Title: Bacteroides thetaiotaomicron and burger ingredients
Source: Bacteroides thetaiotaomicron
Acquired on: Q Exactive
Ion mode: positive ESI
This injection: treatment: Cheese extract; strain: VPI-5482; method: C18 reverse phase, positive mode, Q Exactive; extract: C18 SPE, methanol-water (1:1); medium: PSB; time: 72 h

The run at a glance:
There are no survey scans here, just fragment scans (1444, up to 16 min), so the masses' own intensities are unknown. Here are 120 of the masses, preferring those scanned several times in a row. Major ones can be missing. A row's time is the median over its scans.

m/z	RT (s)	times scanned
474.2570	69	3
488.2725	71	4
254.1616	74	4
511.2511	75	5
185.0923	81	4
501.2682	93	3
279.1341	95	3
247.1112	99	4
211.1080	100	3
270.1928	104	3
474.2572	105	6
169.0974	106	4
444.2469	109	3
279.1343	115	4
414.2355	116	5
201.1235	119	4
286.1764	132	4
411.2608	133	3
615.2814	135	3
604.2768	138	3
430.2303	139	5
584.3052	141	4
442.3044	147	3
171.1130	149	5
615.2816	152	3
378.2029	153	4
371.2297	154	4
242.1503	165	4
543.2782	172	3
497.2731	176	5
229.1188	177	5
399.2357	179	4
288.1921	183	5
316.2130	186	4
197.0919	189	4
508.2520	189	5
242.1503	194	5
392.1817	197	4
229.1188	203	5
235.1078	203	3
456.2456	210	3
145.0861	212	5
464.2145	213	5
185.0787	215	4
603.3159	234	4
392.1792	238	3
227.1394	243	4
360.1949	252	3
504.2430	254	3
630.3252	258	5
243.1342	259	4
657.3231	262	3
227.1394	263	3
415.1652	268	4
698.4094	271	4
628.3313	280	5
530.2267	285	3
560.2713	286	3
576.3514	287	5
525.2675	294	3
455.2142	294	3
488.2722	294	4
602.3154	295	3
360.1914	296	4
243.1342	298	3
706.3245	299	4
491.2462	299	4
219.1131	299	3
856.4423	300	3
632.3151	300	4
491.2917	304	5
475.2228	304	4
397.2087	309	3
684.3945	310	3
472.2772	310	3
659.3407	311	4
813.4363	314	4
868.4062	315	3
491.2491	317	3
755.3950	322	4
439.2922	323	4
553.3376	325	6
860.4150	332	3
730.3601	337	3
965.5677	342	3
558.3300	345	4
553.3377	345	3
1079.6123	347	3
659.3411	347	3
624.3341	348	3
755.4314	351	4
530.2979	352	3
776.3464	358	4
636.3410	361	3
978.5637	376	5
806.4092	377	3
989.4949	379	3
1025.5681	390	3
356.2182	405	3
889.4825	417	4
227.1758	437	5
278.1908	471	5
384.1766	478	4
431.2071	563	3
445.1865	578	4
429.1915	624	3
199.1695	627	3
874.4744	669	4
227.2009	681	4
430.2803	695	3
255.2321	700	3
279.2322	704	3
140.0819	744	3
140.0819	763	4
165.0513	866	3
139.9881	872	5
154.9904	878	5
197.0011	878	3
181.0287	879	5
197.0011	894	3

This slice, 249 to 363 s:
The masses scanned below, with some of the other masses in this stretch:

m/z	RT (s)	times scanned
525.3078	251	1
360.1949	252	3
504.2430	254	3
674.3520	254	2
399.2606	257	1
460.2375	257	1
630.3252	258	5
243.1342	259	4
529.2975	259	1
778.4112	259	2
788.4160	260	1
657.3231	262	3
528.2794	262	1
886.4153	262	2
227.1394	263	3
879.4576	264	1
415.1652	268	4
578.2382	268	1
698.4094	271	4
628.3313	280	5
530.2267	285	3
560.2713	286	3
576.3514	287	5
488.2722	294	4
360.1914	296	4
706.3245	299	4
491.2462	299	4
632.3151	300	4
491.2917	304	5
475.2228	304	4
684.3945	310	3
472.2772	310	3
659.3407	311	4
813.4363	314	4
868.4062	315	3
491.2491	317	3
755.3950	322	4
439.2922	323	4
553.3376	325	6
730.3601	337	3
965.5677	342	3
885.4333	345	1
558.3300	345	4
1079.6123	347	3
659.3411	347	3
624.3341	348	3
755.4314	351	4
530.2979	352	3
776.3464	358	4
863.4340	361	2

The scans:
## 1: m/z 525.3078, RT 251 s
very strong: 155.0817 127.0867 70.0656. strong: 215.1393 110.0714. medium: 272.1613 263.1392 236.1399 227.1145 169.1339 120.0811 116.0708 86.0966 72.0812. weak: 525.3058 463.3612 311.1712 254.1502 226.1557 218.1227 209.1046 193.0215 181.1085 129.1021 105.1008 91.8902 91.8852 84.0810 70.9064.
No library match. Candidate ion formulas, none certain: C29H41N4O5+ 0.20. Small ions: 169.1339 C9H17N2O+, 155.0817 C7H11N2O2+, 127.0867 C6H11N2O+, 120.0811 C8H10N+, 116.0708 C5H10NO2+, 110.0714 C5H8N3+, 86.0966 C5H12N+, 84.0810 C5H10N+, 72.0812 C4H10N+, 70.0656 C4H8N+. Possible markers: 110.0714 (histidine immonium), 86.0966 (leucine or isoleucine immonium), 70.0656 (proline immonium).

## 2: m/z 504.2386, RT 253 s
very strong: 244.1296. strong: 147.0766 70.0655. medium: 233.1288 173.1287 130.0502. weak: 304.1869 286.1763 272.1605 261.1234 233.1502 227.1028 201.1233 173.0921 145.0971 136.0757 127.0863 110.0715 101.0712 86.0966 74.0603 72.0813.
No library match. Candidate ion formulas, none certain: C22H38N3O8S+ 0.19. Small ions: 173.1287 C8H17N2O2+, 173.0921 C7H13N2O3+, 147.0766 C5H11N2O3+, 136.0757 C8H10NO+, 130.0502 C5H8NO3+, 86.0966 C5H12N+, 70.0655 C4H8N+. Possible markers: 70.0655 (proline immonium).

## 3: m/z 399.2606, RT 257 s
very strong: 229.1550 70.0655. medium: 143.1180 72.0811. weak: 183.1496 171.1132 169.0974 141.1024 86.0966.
Tentatively CCC(C)C(NC(=O)C1CCCN1C(=O)C(NC(=O)C(C)N)C(C)C)C(=O)O or a related isomer (C19H34N4O5, [M+H]+). (p = 0.52).
Peaks: 229.1550: C11H21N2O3+; 183.1496: C10H19N2O+; 143.1180: C7H15N2O+; 86.0966: C5H12N+; 72.0811: C4H10N+; 70.0655: C4H8N+
Candidates for C19H34N4O5 [M+H]+, with the chance of each: CCC(C)C(NC(=O)C1CCCN1C(=O)C(NC(=O)C(C)N)C(C)C)C(=O)O: 36%; CC(C)CC(NC(=O)C1CCCN1C(=O)C(NC(=O)C(C)N)C(C)C)C(=O)O (in silico): 3%; other: 61%

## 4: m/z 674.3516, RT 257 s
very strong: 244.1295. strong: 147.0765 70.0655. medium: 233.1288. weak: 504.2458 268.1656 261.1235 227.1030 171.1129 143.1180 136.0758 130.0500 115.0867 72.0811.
Tentatively CC(N)C(=O)NC(C(=O)N1CCCC1C(=O)NC(Cc1ccc(O)cc1)C(=O)N1CCCC1C(=O)NC(CCC(N)=O)C(=O)O)C(C)C or a related isomer (C32H47N7O9, [M+H]+). (p = 0.52).
Peaks: 261.1235: C14H17N2O3+; 244.1295: C10H18N3O4+; 233.1288: C13H17N2O2+; 227.1030: C10H15N2O4+; 147.0765: C5H11N2O3+; 143.1180: C7H15N2O+; 130.0500: C5H8NO3+; 70.0655: C4H8N+
Candidates for C32H47N7O9 [M+H]+, with the chance of each: CC(N)C(=O)NC(C(=O)N1CCCC1C(=O)NC(Cc1ccc(O)cc1)C(=O)N1CCCC1C(=O)NC(CCC(N)=O)C(=O)O)C(C)C: 38%; other: 62%

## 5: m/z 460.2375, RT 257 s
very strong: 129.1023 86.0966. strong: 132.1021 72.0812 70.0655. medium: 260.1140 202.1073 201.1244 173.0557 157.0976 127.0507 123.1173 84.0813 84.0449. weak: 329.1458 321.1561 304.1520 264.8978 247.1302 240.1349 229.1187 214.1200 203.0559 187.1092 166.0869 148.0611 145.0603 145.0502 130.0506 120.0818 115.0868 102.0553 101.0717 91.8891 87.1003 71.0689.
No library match. Formula: undetermined. Small ions: 173.0557 C6H9N2O4+, 157.0976 C7H13N2O2+, 132.1021 C6H14NO2+, 130.0506 C5H8NO3+, 129.1023 C6H13N2O+, 127.0507 C5H7N2O2+, 123.1173 C9H15+, 102.0553 C4H8NO2+, 101.0717 C4H9N2O+, 86.0966 C5H12N+, 84.0813 C5H10N+, 84.0449 C4H6NO+, 72.0812 C4H10N+, 70.0655 C4H8N+. Possible markers: 86.0966 (leucine or isoleucine immonium), 70.0655 (proline immonium).

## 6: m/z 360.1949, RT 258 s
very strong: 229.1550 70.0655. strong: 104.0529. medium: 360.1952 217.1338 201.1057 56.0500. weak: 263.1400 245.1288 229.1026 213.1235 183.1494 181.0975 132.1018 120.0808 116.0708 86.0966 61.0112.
C16H30N3O4S+; most likely C16H29N3O4S as [M+H]+. No structure assigned. (p = 0.90). Class: Carboxylic acids and derivatives.
Peaks: 360.1952: C16H30N3O4S+ (precursor); 245.1288: C14H17N2O2+; 229.1550: C11H21N2O3+; 217.1338: C13H17N2O+; 213.1235: C10H17N2O3+; 201.1057: C9H17N2OS+; 181.0975: C9H13N2O2+; 120.0808: C8H10N+; 116.0708: C5H10NO2+; 104.0529: C4H10NS+; 86.0966: C5H12N+; 70.0655: C4H8N+; 56.0500: C3H6N+
Candidates for C16H29N3O4S [M+H]+, with the chance of each: Met-Pro-Leu, CSCCC(N)C(=O)N1CCCC1C(=O)NC(CC(C)C)C(=O)O: 20%; Met-Pro-Ile, CCC(C)C(NC(=O)C1CCCN1C(=O)C(N)CCSC)C(=O)O: 17%; other: 63%

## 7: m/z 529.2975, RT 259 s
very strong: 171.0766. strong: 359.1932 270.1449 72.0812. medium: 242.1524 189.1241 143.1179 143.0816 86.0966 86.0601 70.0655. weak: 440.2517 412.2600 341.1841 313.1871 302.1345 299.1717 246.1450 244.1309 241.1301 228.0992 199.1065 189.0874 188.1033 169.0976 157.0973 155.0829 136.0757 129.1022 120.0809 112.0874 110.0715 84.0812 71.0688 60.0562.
C23H41N6O8+; most likely C23H40N6O8 as [M+H]+. No structure assigned. (p = 0.90).
Peaks: 440.2517: C20H34N5O6+; 359.1932: C15H27N4O6+; 270.1449: C12H20N3O4+; 241.1301: C10H17N4O3+; 189.1241: C8H17N2O3+; 188.1033: C7H14N3O3+; 171.0766: C7H11N2O3+; 157.0973: C7H13N2O2+; 143.1179: C7H15N2O+; 143.0816: C6H11N2O2+; 129.1022: C6H13N2O+; 86.0966: C5H12N+; 86.0601: C4H8NO+; 72.0812: C4H10N+; 70.0655: C4H8N+

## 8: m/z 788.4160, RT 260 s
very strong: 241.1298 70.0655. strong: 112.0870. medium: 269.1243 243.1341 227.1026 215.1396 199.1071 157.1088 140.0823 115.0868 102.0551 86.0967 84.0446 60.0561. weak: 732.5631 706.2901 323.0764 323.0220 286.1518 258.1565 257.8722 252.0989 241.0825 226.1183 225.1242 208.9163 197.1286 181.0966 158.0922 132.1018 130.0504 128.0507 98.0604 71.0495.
Tentative composition C33H58N9O13+. (p = 0.82).
Peaks: 241.1298: C10H17N4O3+; 227.1026: C10H15N2O4+; 226.1183: C10H16N3O3+; 215.1396: C10H19N2O3+; 199.1071: C9H15N2O3+; 197.1286: C10H17N2O2+; 181.0966: C9H13N2O2+; 157.1088: C6H13N4O+; 140.0823: C6H10N3O+; 132.1018: C6H14NO2+; 115.0868: C5H11N2O+; 112.0870: C5H10N3+; 102.0551: C4H8NO2+; 98.0604: C5H8NO+; 86.0967: C5H12N+; 84.0446: C4H6NO+; 70.0655: C4H8N+

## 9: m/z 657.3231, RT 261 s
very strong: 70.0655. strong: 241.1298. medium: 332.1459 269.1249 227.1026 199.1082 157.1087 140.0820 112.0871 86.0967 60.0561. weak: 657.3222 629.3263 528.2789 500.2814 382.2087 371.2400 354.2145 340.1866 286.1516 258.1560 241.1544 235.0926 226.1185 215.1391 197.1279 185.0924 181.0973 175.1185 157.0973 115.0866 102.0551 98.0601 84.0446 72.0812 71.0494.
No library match. Formula: undetermined. Small ions: 157.1087 C6H13N4O+, 140.0820 C6H10N3O+, 115.0866 C5H11N2O+, 112.0871 C5H10N3+, 102.0551 C4H8NO2+, 86.0967 C5H12N+, 84.0446 C4H6NO+, 72.0812 C4H10N+, 70.0655 C4H8N+. Possible markers: 70.0655 (proline immonium).

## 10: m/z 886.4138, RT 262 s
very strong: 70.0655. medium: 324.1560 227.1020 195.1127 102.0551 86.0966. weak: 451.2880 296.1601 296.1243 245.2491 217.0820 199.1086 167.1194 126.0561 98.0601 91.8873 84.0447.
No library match. Formula: undetermined. Small ions: 102.0551 C4H8NO2+, 98.0601 C5H8NO+, 86.0966 C5H12N+, 70.0655 C4H8N+. Possible markers: 70.0655 (proline immonium).

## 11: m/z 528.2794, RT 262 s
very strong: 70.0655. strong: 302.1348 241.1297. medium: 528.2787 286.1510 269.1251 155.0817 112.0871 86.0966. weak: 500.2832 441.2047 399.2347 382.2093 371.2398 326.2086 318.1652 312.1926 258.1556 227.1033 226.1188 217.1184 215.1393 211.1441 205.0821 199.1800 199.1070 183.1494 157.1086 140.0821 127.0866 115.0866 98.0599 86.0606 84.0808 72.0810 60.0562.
Tentative composition C22H38N7O8+. The call may need more than this one scan. (p = 0.61).
Peaks: 528.2787: C22H38N7O8+ (precursor); 500.2832: C21H38N7O7+; 399.2347: C17H31N6O5+; 312.1926: C15H26N3O4+; 302.1348: C12H20N3O6+; 269.1251: C11H17N4O4+; 241.1297: C10H17N4O3+; 217.1184: C9H17N2O4+; 211.1441: C11H19N2O2+; 205.0821: C7H13N2O5+; 183.1494: C10H19N2O+; 157.1086: C6H13N4O+; 155.0817: C7H11N2O2+; 140.0821: C6H10N3O+; 127.0866: C6H11N2O+; 112.0871: C5H10N3+; 86.0966: C5H12N+; 70.0655: C4H8N+

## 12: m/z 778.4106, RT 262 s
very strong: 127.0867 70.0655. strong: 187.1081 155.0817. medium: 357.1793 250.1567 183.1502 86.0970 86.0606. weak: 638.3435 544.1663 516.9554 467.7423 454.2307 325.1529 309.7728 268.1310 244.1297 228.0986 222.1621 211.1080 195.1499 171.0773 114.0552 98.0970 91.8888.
C35H56N9O11+; most likely C35H55N9O11 as [M+H]+. No structure assigned. (p = 0.88).
Peaks: 357.1793: C16H21N8O2+; 325.1529: C15H17N8O+; 268.1310: C13H14N7+; 250.1567: C15H22O3+•; 244.1297: C10H18N3O4+; 195.1499: C11H19N2O+; 187.1081: C8H15N2O3+; 183.1502: C10H19N2O+; 171.0773: C7H11N2O3+; 155.0817: C7H11N2O2+; 127.0867: C6H11N2O+; 114.0552: C5H8NO2+; 86.0970: C5H12N+; 86.0606: C4H8NO+; 70.0655: C4H8N+
Candidates for C35H55N9O11 [M+H]+, with the chance of each: CC(C)CC(NC(=O)C1CCCN1C(=O)CN)C(=O)NCC(=O)N1CCCC1C(=O)N1CC(O)CC1C(=O)NCC(=O)N1CCCC1C(=O)NC(C)C(=O)O (in silico): 11%; other: 89%

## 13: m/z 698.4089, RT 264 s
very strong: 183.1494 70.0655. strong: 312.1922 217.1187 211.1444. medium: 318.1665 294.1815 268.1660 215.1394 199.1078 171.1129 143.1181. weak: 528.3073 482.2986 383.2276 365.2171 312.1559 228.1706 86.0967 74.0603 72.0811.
C32H56N7O10+; most likely C32H55N7O10 as [M+H]+. No structure assigned. (p = 0.84).
Peaks: 528.3073: C29H42N3O6+; 482.2986: C23H40N5O6+; 383.2276: C17H35O9+; 312.1922: C15H26N3O4+; 294.1815: C15H24N3O3+; 268.1660: C13H22N3O3+; 217.1187: C9H17N2O4+; 215.1394: C10H19N2O3+; 211.1444: C11H19N2O2+; 199.1078: C9H15N2O3+; 183.1494: C10H19N2O+; 171.1129: C8H15N2O2+; 143.1181: C7H15N2O+; 86.0967: C5H12N+; 72.0811: C4H10N+; 70.0655: C4H8N+

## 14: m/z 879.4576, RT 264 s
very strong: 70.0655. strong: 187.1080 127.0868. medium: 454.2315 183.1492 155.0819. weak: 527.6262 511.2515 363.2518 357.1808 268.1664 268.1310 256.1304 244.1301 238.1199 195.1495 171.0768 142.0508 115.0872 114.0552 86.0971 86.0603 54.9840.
Tentative composition C39H63N10O13+. (p = 0.66).
Peaks: 357.1808: C20H25N2O4+; 268.1664: C13H22N3O3+; 268.1310: C13H14N7+; 187.1080: C8H15N2O3+; 183.1492: C10H19N2O+; 171.0768: C7H11N2O3+; 155.0819: C7H11N2O2+; 127.0868: C6H11N2O+; 86.0971: C5H12N+; 86.0603: C4H8NO+; 70.0655: C4H8N+

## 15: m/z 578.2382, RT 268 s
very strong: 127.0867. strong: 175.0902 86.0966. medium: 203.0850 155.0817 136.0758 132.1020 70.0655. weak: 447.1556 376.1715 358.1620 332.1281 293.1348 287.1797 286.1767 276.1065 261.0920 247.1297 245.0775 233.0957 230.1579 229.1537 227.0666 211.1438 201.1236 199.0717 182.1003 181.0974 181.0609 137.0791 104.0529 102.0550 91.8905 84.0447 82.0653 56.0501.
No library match. Formula: undetermined. Small ions: 155.0817 C7H11N2O2+, 136.0758 C8H10NO+, 132.1020 C6H14NO2+, 127.0867 C6H11N2O+, 102.0550 C4H8NO2+, 86.0966 C5H12N+, 70.0655 C4H8N+, 56.0501 C3H6N+. Possible markers: 136.0758 (tyrosine immonium), 86.0966 (leucine or isoleucine immonium), 70.0655 (proline immonium).

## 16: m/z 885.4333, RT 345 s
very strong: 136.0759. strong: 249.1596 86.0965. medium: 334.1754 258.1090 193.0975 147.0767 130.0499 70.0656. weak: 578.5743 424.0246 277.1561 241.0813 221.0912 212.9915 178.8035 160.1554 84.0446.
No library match. Formula: undetermined. Small ions: 147.0767 C5H11N2O3+, 136.0759 C8H10NO+, 130.0499 C5H8NO3+, 86.0965 C5H12N+, 70.0656 C4H8N+. Possible markers: 136.0759 (tyrosine immonium), 86.0965 (leucine or isoleucine immonium), 70.0656 (proline immonium).

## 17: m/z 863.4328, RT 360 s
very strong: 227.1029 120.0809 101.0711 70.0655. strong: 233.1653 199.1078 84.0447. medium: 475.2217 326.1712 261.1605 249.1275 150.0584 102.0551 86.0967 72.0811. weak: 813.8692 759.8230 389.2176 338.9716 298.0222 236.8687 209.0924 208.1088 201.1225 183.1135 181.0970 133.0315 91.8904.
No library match. Formula: undetermined. Small ions: 120.0809 C8H10N+, 102.0551 C4H8NO2+, 101.0711 C4H9N2O+, 86.0967 C5H12N+, 84.0447 C4H6NO+, 72.0811 C4H10N+, 70.0655 C4H8N+. Possible markers: 120.0809 (phenylalanine immonium), 86.0967 (leucine or isoleucine immonium), 84.0447 (glutamate or glutamine fragment).

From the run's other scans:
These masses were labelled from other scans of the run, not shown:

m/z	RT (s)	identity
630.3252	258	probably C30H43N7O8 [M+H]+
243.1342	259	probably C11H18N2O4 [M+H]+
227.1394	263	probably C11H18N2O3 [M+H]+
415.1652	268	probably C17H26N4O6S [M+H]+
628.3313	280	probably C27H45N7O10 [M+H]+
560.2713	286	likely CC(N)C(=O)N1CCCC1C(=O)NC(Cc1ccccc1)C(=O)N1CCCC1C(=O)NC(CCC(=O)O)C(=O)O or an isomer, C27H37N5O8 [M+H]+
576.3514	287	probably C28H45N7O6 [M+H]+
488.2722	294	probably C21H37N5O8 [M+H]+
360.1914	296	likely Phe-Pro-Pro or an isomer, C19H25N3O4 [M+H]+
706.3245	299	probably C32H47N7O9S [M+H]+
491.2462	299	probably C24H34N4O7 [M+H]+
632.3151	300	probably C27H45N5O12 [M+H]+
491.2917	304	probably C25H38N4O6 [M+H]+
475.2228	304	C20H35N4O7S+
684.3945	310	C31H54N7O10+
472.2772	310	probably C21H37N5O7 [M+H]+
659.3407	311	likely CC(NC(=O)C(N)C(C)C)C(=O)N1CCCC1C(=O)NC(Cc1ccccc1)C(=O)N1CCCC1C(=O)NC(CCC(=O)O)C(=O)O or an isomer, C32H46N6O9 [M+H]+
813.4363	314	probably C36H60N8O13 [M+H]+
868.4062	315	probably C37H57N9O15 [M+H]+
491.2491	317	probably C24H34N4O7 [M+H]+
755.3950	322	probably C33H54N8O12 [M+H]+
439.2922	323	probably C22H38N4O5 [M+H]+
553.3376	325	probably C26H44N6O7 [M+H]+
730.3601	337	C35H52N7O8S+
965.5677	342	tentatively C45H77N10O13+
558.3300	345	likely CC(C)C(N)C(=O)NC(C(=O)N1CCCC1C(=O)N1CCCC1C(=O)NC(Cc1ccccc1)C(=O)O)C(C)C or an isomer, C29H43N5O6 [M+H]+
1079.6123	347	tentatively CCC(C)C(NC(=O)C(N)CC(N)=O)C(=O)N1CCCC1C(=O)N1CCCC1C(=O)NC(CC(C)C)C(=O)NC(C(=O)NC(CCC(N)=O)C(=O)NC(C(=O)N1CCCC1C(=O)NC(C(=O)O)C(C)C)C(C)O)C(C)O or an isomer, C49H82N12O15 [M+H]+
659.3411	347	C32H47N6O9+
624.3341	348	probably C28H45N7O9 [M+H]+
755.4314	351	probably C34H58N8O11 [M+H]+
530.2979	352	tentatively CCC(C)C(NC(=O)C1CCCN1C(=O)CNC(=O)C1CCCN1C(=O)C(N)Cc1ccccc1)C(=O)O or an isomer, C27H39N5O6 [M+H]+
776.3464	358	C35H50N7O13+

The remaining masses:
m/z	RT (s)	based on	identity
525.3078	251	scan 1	no label
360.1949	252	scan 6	probably C16H29N3O4S [M+H]+
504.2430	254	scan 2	no label
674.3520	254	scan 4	tentatively CC(N)C(=O)NC(C(=O)N1CCCC1C(=O)NC(Cc1ccc(O)cc1)C(=O)N1CCCC1C(=O)NC(CCC(N)=O)C(=O)O)C(C)C or an isomer, C32H47N7O9 [M+H]+
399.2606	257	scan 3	tentatively CCC(C)C(NC(=O)C1CCCN1C(=O)C(NC(=O)C(C)N)C(C)C)C(=O)O or an isomer, C19H34N4O5 [M+H]+
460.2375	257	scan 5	no label
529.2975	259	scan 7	probably C23H40N6O8 [M+H]+
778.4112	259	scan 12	probably C35H55N9O11 [M+H]+
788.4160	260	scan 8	tentatively C33H58N9O13+
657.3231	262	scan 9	no label
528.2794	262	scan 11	tentatively C22H38N7O8+
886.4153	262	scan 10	no label
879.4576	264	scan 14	tentatively C39H63N10O13+
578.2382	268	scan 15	no label
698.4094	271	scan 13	probably C32H55N7O10 [M+H]+
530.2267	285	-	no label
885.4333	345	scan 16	no label
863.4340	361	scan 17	no label